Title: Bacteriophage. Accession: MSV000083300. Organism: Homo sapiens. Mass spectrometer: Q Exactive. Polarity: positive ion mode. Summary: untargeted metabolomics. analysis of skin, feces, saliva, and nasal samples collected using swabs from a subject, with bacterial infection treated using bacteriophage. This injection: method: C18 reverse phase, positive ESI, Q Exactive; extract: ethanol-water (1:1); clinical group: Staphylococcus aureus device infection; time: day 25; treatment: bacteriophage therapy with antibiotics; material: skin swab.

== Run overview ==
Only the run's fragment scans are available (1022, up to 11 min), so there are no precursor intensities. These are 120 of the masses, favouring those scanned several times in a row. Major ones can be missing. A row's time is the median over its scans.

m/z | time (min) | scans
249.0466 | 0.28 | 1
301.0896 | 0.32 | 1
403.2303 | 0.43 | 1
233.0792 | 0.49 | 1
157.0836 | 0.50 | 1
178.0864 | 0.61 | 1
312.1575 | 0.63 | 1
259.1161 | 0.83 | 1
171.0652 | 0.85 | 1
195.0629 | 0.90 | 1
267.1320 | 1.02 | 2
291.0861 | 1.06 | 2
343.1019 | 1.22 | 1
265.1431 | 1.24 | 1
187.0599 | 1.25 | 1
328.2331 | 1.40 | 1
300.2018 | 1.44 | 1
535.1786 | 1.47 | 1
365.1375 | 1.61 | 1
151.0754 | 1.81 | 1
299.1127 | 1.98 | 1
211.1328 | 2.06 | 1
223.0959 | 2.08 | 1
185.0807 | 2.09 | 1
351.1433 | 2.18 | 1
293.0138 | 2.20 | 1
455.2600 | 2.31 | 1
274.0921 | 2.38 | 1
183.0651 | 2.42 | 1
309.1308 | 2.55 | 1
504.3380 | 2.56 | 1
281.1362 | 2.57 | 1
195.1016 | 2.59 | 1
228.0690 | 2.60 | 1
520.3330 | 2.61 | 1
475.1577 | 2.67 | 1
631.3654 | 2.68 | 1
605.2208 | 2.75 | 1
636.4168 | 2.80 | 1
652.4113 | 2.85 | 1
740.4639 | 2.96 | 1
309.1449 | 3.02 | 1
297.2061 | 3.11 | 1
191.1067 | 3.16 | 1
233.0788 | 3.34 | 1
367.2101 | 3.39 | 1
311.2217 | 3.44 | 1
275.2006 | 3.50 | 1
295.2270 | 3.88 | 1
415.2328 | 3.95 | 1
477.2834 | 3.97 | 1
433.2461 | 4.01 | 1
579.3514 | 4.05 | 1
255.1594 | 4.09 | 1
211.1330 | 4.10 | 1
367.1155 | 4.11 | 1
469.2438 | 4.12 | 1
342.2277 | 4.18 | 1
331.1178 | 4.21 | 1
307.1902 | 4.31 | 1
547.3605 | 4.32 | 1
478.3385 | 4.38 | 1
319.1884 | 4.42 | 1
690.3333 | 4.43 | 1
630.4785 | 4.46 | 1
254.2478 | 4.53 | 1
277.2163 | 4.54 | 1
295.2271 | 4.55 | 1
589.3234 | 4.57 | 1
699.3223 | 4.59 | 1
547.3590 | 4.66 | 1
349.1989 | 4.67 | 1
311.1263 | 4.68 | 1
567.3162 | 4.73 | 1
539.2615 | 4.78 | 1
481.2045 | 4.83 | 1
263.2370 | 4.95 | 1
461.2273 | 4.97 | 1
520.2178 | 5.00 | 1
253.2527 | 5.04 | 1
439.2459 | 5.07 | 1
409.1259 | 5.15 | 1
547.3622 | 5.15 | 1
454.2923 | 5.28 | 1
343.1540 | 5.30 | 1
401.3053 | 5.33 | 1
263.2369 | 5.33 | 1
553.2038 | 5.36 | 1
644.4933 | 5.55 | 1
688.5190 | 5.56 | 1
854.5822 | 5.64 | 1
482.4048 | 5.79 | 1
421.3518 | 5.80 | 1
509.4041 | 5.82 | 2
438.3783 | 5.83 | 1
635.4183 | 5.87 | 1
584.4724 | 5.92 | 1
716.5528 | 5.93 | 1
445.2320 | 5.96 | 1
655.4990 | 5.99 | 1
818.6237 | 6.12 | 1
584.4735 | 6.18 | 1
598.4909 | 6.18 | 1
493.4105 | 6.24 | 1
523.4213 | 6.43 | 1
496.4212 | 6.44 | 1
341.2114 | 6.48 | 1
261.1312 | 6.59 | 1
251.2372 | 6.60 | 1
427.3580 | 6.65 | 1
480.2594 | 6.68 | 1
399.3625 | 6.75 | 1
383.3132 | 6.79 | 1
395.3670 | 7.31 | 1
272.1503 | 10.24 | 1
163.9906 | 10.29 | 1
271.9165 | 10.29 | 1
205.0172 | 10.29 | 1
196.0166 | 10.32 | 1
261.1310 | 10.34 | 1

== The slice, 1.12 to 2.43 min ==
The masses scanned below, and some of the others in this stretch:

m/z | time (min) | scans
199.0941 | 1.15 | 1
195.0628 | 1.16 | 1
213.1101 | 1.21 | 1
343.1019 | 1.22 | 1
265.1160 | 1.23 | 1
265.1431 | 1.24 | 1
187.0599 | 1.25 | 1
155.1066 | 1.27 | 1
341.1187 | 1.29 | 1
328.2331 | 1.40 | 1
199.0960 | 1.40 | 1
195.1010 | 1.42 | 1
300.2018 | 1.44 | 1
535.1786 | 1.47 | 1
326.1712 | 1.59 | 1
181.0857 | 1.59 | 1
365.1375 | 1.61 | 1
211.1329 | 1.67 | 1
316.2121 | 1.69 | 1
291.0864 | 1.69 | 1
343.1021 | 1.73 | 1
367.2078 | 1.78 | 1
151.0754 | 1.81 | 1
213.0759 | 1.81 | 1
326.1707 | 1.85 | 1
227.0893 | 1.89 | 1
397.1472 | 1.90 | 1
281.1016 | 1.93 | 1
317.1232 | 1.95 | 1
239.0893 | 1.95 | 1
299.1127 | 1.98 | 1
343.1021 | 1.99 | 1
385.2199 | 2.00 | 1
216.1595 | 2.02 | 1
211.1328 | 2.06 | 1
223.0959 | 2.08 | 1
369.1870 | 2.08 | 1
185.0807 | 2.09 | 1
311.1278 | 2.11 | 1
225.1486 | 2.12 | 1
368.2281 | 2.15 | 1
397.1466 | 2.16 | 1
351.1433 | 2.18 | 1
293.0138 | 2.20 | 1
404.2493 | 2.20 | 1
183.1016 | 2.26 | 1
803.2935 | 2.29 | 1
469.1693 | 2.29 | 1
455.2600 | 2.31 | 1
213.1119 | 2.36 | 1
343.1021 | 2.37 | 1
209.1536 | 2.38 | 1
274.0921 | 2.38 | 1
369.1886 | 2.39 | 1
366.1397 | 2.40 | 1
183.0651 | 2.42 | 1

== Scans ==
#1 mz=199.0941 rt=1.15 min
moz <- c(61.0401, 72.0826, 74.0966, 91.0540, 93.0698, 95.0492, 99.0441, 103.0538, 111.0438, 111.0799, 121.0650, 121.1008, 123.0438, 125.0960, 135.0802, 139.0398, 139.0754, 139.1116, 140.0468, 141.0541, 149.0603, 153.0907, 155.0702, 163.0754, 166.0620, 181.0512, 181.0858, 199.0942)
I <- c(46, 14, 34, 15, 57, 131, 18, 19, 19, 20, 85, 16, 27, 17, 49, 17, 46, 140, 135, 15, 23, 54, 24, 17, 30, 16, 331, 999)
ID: Composition C8H16NaO4+; not identified further. Another ion of the same compound would help confirm this.

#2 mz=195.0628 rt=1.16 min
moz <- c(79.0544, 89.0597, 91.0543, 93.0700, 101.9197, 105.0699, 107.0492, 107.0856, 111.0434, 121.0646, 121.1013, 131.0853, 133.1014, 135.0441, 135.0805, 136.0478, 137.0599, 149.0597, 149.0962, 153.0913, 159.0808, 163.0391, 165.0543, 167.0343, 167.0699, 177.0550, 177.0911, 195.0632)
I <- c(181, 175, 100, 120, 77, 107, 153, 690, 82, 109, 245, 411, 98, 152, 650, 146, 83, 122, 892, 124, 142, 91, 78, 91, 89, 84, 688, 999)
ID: Ion formula probably C8H12NaO4+.

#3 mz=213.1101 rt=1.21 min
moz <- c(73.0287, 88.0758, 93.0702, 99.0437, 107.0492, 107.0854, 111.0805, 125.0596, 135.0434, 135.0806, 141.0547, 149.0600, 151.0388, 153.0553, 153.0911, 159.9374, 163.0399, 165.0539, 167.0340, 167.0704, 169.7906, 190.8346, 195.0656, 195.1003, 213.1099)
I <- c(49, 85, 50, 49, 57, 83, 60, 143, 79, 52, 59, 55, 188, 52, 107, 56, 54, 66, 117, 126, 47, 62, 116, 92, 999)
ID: Ion formula probably C9H18NaO4+. The call may need more than this one scan.

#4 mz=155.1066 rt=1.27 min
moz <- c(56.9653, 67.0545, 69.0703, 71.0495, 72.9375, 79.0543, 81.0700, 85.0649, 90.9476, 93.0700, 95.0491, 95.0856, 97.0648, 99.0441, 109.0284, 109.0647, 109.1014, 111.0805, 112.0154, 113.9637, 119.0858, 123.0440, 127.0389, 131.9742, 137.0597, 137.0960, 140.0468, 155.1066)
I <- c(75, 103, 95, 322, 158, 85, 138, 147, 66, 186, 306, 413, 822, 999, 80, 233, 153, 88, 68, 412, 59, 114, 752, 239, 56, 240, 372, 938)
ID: C9H15O2+; most likely C9H14O2 as [M+H]+. No structure assigned.
Peak assignments:
  155.1066 = C9H15O2+ (precursor)
  137.0960 = C9H13O+ loss of H2O
  119.0858 = C9H11+ loss of 2 H2O
  111.0805 = C7H11O+ loss of C2H4O
  109.1014 = C8H13+ loss of CH2O2
  109.0647 = C7H9O+ loss of C2H6O
  99.0441 = C5H7O2+ loss of C4H8
  97.0648 = C6H9O+ loss of C3H6O
  95.0856 = C7H11+ loss of C2H4O2
  95.0491 = C6H7O+ loss of C3H8O
  93.0700 = C7H9+ loss of C2H6O2
  85.0649 = C5H9O+ loss of C4H6O
  81.0700 = C6H9+ loss of C3H6O2
  79.0543 = C6H7+ loss of C3H8O2
  71.0495 = C4H7O+ loss of C5H8O
  69.0703 = C5H9+ loss of C4H6O2
  67.0545 = C5H7+ loss of C4H8O2

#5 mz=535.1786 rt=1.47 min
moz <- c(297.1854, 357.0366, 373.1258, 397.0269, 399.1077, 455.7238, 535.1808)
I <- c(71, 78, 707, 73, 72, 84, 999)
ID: Composition C24H32NaO12+; not identified further.
Peak assignments:
  535.1808 = C24H32NaO12+ (precursor)
  399.1077 = C21H19O8+
  373.1258 = C18H22NaO7+
  297.1854 = C20H25O2+

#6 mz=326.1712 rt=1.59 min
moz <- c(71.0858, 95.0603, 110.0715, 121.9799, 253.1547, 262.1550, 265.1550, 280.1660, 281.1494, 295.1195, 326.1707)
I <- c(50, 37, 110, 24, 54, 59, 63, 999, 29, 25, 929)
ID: C15H24N3O5+; most likely C15H23N3O5 as [M+H]+. No structure assigned.
Peak assignments:
  326.1707 = C15H24N3O5+ (precursor)
  280.1660 = C14H22N3O3+ loss of CH2O2
  265.1550 = C14H21N2O3+ loss of CH3NO2
  262.1550 = C14H20N3O2+ loss of CH2O2 + H2O
  253.1547 = C13H21N2O3+ loss of C2H3NO2
  110.0715 = C5H8N3+
  71.0858 = C5H11+
Chance of each structure for C15H23N3O5 [M+H]+:
  O=C(O)CCCCCCCC(=O)NC(Cc1cnc[nH]1)C(=O)O (in silico), p=0.15
  something else, p=0.85

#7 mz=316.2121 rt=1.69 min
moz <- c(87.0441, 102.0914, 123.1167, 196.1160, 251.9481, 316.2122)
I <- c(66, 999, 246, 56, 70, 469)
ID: Ion formula probably C16H30NO5+.
Peak assignments:
  316.2122 = C16H30NO5+ (precursor)
  123.1167 = C9H15+
  102.0914 = C5H12NO+
  87.0441 = C4H7O2+
Chance of each structure for C16H29NO5 [M+H]+:
  COC(=O)CCC(=O)OCCN1C(C)(C)CC(O)CC1(C)C, p=0.24
  something else, p=0.76

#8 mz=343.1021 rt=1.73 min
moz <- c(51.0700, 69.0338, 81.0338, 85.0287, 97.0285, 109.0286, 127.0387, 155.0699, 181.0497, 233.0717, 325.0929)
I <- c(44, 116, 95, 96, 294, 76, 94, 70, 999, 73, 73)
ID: Composition C15H19O9+; not identified further. Class: Tannins.
Peak assignments:
  325.0929 = C15H17O8+ loss of H2O
  181.0497 = C9H9O4+
  155.0699 = C8H11O3+
  127.0387 = C6H7O3+
  109.0286 = C6H5O2+
  97.0285 = C5H5O2+
  85.0287 = C4H5O2+
  81.0338 = C5H5O+
  69.0338 = C4H5O+

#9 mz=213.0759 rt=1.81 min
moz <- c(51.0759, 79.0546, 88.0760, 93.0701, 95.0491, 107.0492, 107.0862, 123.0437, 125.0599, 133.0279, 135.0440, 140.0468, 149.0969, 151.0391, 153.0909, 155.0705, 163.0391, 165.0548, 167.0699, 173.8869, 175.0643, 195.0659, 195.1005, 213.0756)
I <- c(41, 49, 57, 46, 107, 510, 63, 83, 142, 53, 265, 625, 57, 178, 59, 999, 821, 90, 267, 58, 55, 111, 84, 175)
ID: [M+H]+ of C10H12O5, probably Danielone, COc1cc(C(=O)CO)cc(OC)c1O. Class: Organooxygen compounds.
Peak assignments:
  213.0756 = C10H13O5+ (precursor)
  195.0659 = C10H11O4+ loss of H2O
  167.0699 = C9H11O3+ loss of CH2O2
  165.0548 = C9H9O3+ loss of CH4O2
  163.0391 = C9H7O3+
  155.0705 = C8H11O3+ (piece *c1cc(OC)c(O)c(OC)c1)
  151.0391 = C8H7O3+ loss of C2H6O2
  140.0468 = C7H8O3+•
  135.0440 = C8H7O2+ methylenedioxybenzyl or methoxybenzoyl
  133.0279 = C8H5O2+
  125.0599 = C7H9O2+ loss of C3H4O3
  123.0437 = C7H7O2+ loss of C3H6O3
  107.0862 = C8H11+
  107.0492 = C7H7O+
  95.0491 = C6H7O+
  93.0701 = C7H9+
  79.0546 = C6H7+
Chance of each structure for C10H12O5 [M+H]+:
  Danielone, COc1cc(C(=O)CO)cc(OC)c1O, p=0.74
  something else, p=0.26

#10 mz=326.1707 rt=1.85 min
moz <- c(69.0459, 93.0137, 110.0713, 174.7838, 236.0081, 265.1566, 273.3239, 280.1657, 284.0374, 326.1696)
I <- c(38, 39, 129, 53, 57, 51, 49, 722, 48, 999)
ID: C15H24N3O5+; most likely C15H23N3O5 as [M+H]+. No structure assigned. Class: Carboxylic acids and derivatives. A better scan would help confirm this.
Peak assignments:
  326.1696 = C15H24N3O5+ (precursor)
  280.1657 = C14H22N3O3+ loss of CH2O2
  110.0713 = C5H8N3+
Chance of each structure for C15H23N3O5 [M+H]+:
  O=C(O)CCCCCCCC(=O)NC(Cc1cnc[nH]1)C(=O)O (in silico), p=0.14
  something else, p=0.86

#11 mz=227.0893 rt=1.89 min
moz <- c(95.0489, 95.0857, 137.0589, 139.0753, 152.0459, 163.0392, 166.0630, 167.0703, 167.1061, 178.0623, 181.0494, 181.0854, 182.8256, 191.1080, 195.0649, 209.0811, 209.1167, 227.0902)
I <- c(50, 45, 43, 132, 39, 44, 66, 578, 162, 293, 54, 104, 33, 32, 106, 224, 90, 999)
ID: By mass alone: 152.0459 C6H6N3O2+, 95.0857 C7H11+, 95.0489 C6H7O+.

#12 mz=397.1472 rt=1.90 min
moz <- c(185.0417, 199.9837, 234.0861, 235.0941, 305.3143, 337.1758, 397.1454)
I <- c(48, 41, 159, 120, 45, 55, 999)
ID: Tentatively Dihydrosyringin, COc1cc(CCCO)cc(OC)c1OC1OC(CO)C(O)C(O)C1O or a related isomer (C17H26O9, [M+Na]+). Class: Organooxygen compounds.
Peak assignments:
  397.1454 = C17H26NaO9+ (precursor)
  235.0941 = C11H16NaO4+
  234.0861 = C11H15NaO4+•
  185.0417 = C6H10NaO5+

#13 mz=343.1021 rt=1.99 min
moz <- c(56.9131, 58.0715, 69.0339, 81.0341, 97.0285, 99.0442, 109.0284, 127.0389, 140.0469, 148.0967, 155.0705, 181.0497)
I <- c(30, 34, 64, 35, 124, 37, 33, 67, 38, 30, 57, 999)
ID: Tentatively COc1cc(C(=O)OCC2OC(O)C(O)C(O)C2O)cc(OC)c1O or a related isomer (C15H20O10, [M+H-H2O]+). Class: Tannins.
Peak assignments:
  181.0497 = C9H9O4+
  155.0705 = C8H11O3+
  127.0389 = C6H7O3+
  97.0285 = C5H5O2+
  69.0339 = C4H5O+

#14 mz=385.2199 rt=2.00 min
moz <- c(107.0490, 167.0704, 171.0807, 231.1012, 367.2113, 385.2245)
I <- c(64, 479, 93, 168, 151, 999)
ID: By mass alone: 167.0704 C9H11O3+, 107.0490 C7H7O+.

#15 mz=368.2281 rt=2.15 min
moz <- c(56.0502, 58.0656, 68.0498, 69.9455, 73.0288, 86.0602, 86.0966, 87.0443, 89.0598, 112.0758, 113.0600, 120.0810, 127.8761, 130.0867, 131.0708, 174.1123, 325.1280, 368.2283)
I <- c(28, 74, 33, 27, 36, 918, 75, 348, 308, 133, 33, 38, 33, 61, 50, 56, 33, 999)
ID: Ion formula probably C16H34NO8+.
Peak assignments:
  368.2283 = C16H34NO8+ (precursor)
  174.1123 = C8H16NO3+
  131.0708 = C6H11O3+
  130.0867 = C6H12NO2+
  120.0810 = C8H10N+
  112.0758 = C6H10NO+
  89.0598 = C4H9O2+
  87.0443 = C4H7O2+
  86.0966 = C5H12N+
  86.0602 = C4H8NO+
  58.0656 = C3H8N+

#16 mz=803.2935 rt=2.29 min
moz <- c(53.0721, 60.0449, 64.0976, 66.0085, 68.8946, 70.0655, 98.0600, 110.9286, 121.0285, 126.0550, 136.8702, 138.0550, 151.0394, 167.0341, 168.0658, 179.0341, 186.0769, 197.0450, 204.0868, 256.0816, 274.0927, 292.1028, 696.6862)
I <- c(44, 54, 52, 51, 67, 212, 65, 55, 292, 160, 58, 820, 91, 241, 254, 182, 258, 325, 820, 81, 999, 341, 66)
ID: C31H51N2O22+; most likely C31H52N2O23 as [M+H-H2O]+. No structure assigned. Class: Organooxygen compounds.
Peak assignments:
  292.1028 = C11H18NO8+
  274.0927 = C11H16NO7+
  256.0816 = C11H14NO6+
  204.0868 = C8H14NO5+
  197.0450 = C9H9O5+
  186.0769 = C8H12NO4+
  179.0341 = C9H7O4+
  168.0658 = C8H10NO3+
  167.0341 = C8H7O4+
  151.0394 = C8H7O3+
  138.0550 = C7H8NO2+
  126.0550 = C6H8NO2+
  121.0285 = C7H5O2+
  98.0600 = C5H8NO+
  70.0655 = C4H8N+
  60.0449 = C2H6NO+

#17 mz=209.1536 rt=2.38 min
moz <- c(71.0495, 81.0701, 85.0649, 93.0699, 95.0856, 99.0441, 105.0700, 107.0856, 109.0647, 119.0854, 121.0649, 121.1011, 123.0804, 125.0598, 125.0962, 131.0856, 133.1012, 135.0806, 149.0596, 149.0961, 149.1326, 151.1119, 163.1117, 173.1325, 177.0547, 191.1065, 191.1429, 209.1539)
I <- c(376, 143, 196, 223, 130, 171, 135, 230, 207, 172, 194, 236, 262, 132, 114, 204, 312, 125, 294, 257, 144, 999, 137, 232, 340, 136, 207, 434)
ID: C13H21O2+; most likely C13H20O2 as [M+H]+. No structure assigned.
Peak assignments:
  209.1539 = C13H21O2+ (precursor)
  191.1429 = C13H19O+ loss of H2O
  173.1325 = C13H17+ loss of 2 H2O
  163.1117 = C11H15O+ loss of C2H6O
  151.1119 = C10H15O+ loss of C3H6O
  149.1326 = C11H17+ loss of C2H4O2
  149.0961 = C10H13O+ loss of C3H8O
  135.0806 = C9H11O+ loss of C4H10O
  133.1012 = C10H13+ loss of C3H8O2
  131.0856 = C10H11+
  125.0962 = C8H13O+ loss of C5H8O
  125.0598 = C7H9O2+ loss of C6H12
  123.0804 = C8H11O+ loss of C5H10O
  121.1011 = C9H13+ loss of C4H8O2
  121.0649 = C8H9O+ loss of C5H12O
  119.0854 = C9H11+ loss of C4H10O2
  109.0647 = C7H9O+
  107.0856 = C8H11+
  105.0700 = C8H9+
  99.0441 = C5H7O2+
  95.0856 = C7H11+
  93.0699 = C7H9+
  85.0649 = C5H9O+
  81.0701 = C6H9+
  71.0495 = C4H7O+

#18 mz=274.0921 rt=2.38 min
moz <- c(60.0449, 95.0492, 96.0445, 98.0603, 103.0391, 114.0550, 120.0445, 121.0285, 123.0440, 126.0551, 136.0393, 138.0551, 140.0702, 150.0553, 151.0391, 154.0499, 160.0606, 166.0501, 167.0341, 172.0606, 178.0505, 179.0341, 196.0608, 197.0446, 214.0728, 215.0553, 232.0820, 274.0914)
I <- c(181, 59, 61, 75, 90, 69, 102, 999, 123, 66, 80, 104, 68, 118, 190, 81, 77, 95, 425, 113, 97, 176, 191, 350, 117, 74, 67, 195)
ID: [M+H-2H2O]+, C11H19NO9, CC(O)=NC1C(O)CC(O)(C(=O)O)OC1C(O)C(O)CO, N-acetylneuraminate [level 2]. Compound class: Organooxygen compounds.
Peak assignments:
  274.0914 = C11H16NO7+ (precursor)
  232.0820 = C9H14NO6+ loss of C2H2O
  215.0553 = C9H11O6+ loss of C2H5NO
  197.0446 = C9H9O5+ loss of C2H7NO2
  196.0608 = C9H10NO4+ loss of C2H6O3
  179.0341 = C9H7O4+
  178.0505 = C9H8NO3+
  172.0606 = C7H10NO4+
  167.0341 = C8H7O4+
  166.0501 = C8H8NO3+
  154.0499 = C7H8NO3+
  151.0391 = C8H7O3+
  150.0553 = C8H8NO2+
  140.0702 = C7H10NO2+
  138.0551 = C7H8NO2+
  136.0393 = C7H6NO2+
  126.0551 = C6H8NO2+
  123.0440 = C7H7O2+
  121.0285 = C7H5O2+
  120.0445 = C7H6NO+
  103.0391 = C4H7O3+
  96.0445 = C5H6NO+
  95.0492 = C6H7O+
  60.0449 = C2H6NO+

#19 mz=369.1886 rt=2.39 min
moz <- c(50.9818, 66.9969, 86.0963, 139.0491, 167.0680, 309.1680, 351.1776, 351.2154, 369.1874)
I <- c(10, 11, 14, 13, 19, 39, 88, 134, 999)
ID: Neutral losses: H2O to 351.1776, C2H4O2 to 309.1680. By mass alone: 86.0963 C5H12N+.

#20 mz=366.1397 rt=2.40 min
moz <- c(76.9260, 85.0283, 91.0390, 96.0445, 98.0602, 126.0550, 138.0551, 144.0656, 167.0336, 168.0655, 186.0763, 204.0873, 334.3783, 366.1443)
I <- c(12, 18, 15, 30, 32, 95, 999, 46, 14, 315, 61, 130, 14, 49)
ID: [M+H-H2O]+, C14H25NO11, OCC1OC(OC2C(CO)OC(O)C(NC(C)=O)C2O)C(O)C(O)C1O, Gal.beta.1-4GlcNAc [level 2] Ambiguous: Glycan Lacto-N-biose (CC(=O)NC1C(O)OC(CO)C(O)C1OC1OC(CO)C(O)C(O)C1O) fits too. (Organooxygen compounds).
Peak assignments:
  204.0873 = C8H14NO5+
  186.0763 = C8H12NO4+
  168.0655 = C8H10NO3+
  144.0656 = C6H10NO3+
  138.0551 = C7H8NO2+
  126.0550 = C6H8NO2+

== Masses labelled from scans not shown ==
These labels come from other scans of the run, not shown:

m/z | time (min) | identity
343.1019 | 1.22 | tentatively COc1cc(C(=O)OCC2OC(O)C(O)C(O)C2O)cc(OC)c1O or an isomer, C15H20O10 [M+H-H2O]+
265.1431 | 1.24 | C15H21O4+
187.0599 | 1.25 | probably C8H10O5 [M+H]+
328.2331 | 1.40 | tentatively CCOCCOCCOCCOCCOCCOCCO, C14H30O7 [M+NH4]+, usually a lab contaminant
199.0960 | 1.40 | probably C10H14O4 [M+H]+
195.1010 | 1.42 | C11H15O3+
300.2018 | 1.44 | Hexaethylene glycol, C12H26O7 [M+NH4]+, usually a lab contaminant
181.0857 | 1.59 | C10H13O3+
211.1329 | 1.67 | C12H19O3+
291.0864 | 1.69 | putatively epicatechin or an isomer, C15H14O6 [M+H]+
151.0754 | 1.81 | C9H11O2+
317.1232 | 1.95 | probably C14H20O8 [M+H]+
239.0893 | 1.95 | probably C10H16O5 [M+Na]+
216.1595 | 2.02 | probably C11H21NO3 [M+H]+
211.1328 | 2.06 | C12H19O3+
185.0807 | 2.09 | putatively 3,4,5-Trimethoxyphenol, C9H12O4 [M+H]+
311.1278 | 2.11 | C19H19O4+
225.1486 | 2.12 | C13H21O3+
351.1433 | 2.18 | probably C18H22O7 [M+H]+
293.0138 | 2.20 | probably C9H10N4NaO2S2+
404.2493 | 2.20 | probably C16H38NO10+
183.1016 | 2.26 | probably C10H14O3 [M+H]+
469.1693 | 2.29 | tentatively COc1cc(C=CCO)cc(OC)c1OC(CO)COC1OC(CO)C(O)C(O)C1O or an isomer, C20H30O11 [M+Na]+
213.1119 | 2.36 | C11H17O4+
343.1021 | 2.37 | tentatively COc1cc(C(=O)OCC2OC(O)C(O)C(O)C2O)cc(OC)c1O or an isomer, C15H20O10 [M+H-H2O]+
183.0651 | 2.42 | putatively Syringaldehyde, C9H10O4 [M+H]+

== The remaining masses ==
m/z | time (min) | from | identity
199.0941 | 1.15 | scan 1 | probably C8H16NaO4+
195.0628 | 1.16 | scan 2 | tentatively C8H12NaO4+
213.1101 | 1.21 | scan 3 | tentatively C9H18NaO4+
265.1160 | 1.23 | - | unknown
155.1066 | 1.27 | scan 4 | probably C9H14O2 [M+H]+
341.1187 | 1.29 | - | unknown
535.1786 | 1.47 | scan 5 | C24H32NaO12+
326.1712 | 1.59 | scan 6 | probably C15H23N3O5 [M+H]+
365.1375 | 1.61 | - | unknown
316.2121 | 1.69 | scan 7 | tentatively C16H30NO5+
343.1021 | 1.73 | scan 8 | C15H19O9+
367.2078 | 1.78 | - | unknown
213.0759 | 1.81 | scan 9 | likely Danielone, C10H12O5 [M+H]+
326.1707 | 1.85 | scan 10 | probably C15H23N3O5 [M+H]+
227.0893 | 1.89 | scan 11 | unknown
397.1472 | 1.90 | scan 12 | tentatively Dihydrosyringin or an isomer, C17H26O9 [M+Na]+
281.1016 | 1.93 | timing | probably [M+H-2H2O]+ of the molecule that gives 317.1232 (C14H20O8)
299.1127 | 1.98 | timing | probably [M+H-H2O]+ of the molecule that gives 317.1232 (C14H20O8)
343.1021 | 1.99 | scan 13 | tentatively COc1cc(C(=O)OCC2OC(O)C(O)C(O)C2O)cc(OC)c1O or an isomer, C15H20O10 [M+H-H2O]+
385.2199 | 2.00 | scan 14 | unknown
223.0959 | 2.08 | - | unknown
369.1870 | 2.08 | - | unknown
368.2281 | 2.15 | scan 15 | tentatively C16H34NO8+
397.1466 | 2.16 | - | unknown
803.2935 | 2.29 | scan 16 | probably C31H52N2O23 [M+H-H2O]+
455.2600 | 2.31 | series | probably a PEG-type polymer or detergent, one of a series with steps of C2H4O
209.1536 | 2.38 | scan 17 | probably C13H20O2 [M+H]+
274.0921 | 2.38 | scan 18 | putatively N-acetylneuraminate, C11H19NO9 [M+H-2H2O]+
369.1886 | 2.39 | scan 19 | unknown
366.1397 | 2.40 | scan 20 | putatively Gal.beta.1-4GlcNAc or an isomer, C14H25NO11 [M+H-H2O]+

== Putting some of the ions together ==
- At 1.95 min, 3 masses probably come from one molecule, C14H20O8: 317.1232 [M+H]+, 299.1127 [M+H-H2O]+ and 281.1016 [M+H-2H2O]+.